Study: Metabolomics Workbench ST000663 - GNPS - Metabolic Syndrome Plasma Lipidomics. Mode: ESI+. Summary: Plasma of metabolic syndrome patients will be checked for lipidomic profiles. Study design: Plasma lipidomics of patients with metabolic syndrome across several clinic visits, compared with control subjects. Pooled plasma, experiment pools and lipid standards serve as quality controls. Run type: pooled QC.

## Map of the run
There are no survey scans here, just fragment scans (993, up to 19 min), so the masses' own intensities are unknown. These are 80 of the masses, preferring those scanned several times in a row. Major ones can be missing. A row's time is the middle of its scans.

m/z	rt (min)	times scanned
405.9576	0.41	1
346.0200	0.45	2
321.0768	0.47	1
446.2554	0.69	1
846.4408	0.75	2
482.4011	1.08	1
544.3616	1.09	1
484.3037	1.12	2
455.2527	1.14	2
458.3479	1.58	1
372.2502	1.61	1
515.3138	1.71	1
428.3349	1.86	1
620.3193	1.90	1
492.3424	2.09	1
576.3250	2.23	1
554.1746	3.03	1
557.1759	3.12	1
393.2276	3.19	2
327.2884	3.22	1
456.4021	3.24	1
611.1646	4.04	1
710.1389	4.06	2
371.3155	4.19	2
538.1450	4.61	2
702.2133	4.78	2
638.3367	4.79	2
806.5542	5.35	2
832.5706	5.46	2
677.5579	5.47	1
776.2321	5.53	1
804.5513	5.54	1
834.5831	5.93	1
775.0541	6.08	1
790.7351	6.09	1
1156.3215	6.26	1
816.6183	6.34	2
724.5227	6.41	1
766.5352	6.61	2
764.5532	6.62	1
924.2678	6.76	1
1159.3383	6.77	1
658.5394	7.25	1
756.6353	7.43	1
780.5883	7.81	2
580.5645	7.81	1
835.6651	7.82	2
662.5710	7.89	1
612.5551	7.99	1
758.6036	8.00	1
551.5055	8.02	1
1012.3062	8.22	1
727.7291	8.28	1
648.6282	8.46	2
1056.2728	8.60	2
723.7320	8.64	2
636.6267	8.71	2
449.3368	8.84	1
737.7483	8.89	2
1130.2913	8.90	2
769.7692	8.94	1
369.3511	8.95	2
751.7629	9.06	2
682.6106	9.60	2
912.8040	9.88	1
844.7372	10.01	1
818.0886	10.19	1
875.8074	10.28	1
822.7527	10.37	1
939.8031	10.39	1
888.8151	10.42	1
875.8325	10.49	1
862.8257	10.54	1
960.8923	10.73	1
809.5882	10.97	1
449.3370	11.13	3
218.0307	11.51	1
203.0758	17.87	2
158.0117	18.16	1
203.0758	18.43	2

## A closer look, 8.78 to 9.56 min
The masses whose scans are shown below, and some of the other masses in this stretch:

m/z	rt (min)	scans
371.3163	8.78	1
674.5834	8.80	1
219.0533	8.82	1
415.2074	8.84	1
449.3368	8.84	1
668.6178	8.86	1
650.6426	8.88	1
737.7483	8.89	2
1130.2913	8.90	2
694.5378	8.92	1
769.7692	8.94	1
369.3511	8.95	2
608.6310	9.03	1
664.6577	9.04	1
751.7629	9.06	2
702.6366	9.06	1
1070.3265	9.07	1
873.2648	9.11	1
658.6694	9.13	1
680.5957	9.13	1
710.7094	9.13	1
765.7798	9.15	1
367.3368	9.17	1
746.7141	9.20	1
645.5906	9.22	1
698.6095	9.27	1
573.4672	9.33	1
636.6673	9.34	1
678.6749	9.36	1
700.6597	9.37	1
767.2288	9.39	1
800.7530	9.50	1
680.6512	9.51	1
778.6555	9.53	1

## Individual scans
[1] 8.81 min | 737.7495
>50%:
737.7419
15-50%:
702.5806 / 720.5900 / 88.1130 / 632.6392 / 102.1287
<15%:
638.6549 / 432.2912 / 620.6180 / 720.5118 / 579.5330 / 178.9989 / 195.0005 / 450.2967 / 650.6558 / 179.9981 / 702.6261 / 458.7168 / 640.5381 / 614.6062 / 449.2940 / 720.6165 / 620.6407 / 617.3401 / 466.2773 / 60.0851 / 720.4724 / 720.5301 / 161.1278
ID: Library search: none. No confident formula. Small ions: 102.1287 C6H16N+, 88.1130 C5H14N+.

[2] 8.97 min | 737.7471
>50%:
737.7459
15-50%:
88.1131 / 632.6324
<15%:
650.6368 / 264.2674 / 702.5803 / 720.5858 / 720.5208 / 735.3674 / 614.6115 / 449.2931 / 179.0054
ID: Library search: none. Formula candidates: C47H97N2O3+, score 0.16. Small ions: 88.1131 C5H14N+.

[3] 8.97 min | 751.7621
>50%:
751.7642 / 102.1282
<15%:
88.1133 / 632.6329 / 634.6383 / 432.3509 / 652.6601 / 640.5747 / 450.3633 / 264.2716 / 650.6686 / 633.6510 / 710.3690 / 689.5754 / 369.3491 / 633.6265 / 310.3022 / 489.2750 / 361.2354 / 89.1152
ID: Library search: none. Formula candidates: C48H99N2O3+, score 0.10. Small ions: 102.1282 C6H16N+.

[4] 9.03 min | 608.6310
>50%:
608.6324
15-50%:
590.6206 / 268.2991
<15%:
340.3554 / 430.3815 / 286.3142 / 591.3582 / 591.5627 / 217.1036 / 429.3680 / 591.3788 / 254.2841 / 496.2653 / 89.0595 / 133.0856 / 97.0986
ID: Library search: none. Formula candidates: C40H82NO2+, score 0.95. If right, neutral C40H81NO2, [M+H]+. Assuming C40H82NO2+: peaks explained: 590.6206 C40H80NO+, 340.3554 C22H46NO+, 268.2991 C18H38N+, 254.2841 C17H36N+. Precursor loses H2O to 590.6206.

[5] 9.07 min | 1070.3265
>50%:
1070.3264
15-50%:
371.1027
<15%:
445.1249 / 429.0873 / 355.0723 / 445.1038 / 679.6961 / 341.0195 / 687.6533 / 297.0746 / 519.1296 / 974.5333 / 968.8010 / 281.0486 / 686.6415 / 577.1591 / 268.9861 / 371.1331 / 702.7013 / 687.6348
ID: Likely siloxane background ion.

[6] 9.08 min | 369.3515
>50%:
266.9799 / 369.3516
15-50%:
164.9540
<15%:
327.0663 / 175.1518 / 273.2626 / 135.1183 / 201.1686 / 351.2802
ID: Best ion formula, uncertain: C27H45+. A better scan would help confirm this. Some main peaks are unassigned, so the spectrum may be mixed.

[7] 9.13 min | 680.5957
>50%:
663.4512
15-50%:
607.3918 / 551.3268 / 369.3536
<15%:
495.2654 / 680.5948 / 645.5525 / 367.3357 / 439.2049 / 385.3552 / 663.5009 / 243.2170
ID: Ion formula C45H78NO3+; adduct and structure open. A better scan would help confirm this. Some main peaks are unassigned, so the spectrum may be mixed.

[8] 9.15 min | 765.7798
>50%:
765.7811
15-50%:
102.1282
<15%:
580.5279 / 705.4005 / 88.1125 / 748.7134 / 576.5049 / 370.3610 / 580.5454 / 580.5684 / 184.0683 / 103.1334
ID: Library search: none. No confident formula. Small ions: 102.1282 C6H16N+, 88.1125 C5H14N+.

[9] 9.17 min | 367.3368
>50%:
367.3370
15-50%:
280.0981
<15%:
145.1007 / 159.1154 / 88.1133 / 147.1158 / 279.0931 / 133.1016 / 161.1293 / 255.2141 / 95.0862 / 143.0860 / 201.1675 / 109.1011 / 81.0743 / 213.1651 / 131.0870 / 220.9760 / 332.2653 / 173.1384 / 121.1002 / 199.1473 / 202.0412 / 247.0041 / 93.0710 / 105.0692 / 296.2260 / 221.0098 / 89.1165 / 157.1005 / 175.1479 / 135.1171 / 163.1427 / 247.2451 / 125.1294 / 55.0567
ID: Best ion formula, uncertain: C27H43+. A better scan would help confirm this.

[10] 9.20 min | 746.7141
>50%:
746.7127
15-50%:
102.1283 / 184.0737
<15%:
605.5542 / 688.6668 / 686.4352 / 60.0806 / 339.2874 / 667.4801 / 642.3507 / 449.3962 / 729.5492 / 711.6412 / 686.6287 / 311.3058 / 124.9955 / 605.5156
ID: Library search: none. No confident formula. Small ions: 102.1283 C6H16N+, 60.0806 C3H10N+.

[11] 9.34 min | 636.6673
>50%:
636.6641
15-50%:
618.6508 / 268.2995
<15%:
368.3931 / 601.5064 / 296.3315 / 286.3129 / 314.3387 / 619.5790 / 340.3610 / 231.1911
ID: Best ion formula, uncertain: C42H86NO2+. A better scan would help confirm this.
Structure candidates for C42H85NO2 [M+H]+, most likely first:
  N-[(2S,3R)-3-hydroxyoctadecan-2-yl]tetracosanamide, CCCCCCCCCCCCCCCCCCCCCCCC(=O)NC(C)C(O)CCCCCCCCCCCCCCC 13%
  N-(1-hydroxyoctadecan-2-yl)tetracosanamide, CCCCCCCCCCCCCCCCCCCCCCCC(=O)NC(CO)CCCCCCCCCCCCCCCC 5%
  something else 82%
Peaks:
  636.6641 precursor
  618.6508 C42H84NO+ (loss of H2O)
  296.3315 C20H42N+
  268.2995 C18H38N+

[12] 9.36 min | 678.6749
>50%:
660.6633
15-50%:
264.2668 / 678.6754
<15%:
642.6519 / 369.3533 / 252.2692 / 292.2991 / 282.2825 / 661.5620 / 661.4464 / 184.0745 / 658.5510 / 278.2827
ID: Tentatively the lipid Cer 44:1;O2 (C44H87NO3, [M+H]+).
Peaks:
  678.6754 precursor
  660.6633 C44H86NO2+ (loss of H2O)
  642.6519 C44H84NO+ (loss of 2 H2O)
  369.3533 C27H45+
  292.2991 C20H38N+
  252.2692 C17H34N+

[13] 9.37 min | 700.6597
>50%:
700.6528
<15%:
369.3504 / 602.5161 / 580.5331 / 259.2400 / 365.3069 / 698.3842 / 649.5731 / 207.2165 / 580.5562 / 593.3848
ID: Elutes with scan 12, and together they fit one molecule, C44H87NO3, as [M+H]+ there and [M+Na]+ here. Tentatively the lipid Cer 44:1;O2 (C44H87NO3, [M+Na]+). Another ion of the same compound would help confirm this.
Peaks:
  700.6528 precursor
  365.3069 C23H41O3+

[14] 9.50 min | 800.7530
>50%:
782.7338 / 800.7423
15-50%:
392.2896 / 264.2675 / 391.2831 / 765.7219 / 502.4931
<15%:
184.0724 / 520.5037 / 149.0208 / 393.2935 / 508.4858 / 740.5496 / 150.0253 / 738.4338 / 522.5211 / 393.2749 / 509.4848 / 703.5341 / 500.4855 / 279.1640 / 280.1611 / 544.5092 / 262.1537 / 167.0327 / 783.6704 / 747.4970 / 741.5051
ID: Tentatively the lipid Cer 52:4;O3 (C52H97NO4, [M+H]+). A better scan would help confirm this.
Peaks:
  800.7423 precursor
  782.7338 C52H96NO3+ (loss of H2O)
  391.2831 C24H39O4+
  264.2675 C18H34N+

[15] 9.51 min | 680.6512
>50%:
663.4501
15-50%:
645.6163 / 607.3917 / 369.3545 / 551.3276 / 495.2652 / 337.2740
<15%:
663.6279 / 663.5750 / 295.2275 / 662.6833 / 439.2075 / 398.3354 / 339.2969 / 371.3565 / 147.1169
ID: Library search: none. No confident formula. Precursor loses NH3 to 663.6279, H2O + NH3 to 645.6163.

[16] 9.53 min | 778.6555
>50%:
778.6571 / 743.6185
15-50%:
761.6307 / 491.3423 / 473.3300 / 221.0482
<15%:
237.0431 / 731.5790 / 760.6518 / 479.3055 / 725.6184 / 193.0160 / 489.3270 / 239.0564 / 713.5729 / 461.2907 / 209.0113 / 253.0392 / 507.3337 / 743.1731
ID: Best ion formula, uncertain: C47H88NO7+. This spectrum alone may not be enough to confirm it.
Peaks:
  778.6571 precursor
  761.6307 C47H85O7+ (loss of NH3)
  743.6185 C47H83O6+ (loss of H2O + NH3)

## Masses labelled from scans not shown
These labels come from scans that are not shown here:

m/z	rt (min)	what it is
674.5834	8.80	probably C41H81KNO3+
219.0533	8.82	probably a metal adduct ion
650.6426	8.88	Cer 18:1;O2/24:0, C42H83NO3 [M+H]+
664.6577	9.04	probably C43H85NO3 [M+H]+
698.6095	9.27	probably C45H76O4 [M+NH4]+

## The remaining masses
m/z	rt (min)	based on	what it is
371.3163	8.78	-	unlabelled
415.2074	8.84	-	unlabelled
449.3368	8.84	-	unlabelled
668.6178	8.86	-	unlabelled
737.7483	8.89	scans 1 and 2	unlabelled
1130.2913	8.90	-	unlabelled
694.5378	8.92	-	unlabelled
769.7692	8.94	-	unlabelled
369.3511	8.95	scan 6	tentatively C27H45+ (the spectrum may be mixed)
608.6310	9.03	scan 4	unlabelled
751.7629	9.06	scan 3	unlabelled
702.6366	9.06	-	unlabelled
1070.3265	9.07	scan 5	probably a siloxane background ion
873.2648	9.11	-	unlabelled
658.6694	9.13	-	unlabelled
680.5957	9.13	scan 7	probably C45H78NO3+ (the spectrum may be mixed)
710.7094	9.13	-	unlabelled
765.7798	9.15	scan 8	unlabelled
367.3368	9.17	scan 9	tentatively C27H43+
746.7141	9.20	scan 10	unlabelled
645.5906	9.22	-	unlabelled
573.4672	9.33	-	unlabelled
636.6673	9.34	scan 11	tentatively C42H86NO2+
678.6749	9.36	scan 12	tentatively Cer 44:1;O2, C44H87NO3 [M+H]+
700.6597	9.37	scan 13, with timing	probably [M+Na]+ of the molecule that gives 678.6749 (tentatively Cer 44:1;O2)
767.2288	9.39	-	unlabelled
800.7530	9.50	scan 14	tentatively Cer 52:4;O3, C52H97NO4 [M+H]+
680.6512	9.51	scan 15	unlabelled
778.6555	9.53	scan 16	tentatively C47H88NO7+

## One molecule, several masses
- At 9.36 min, 2 masses probably come from one molecule, tentatively Cer 44:1;O2 (C44H87NO3): 678.6749 [M+H]+ and 700.6597 [M+Na]+.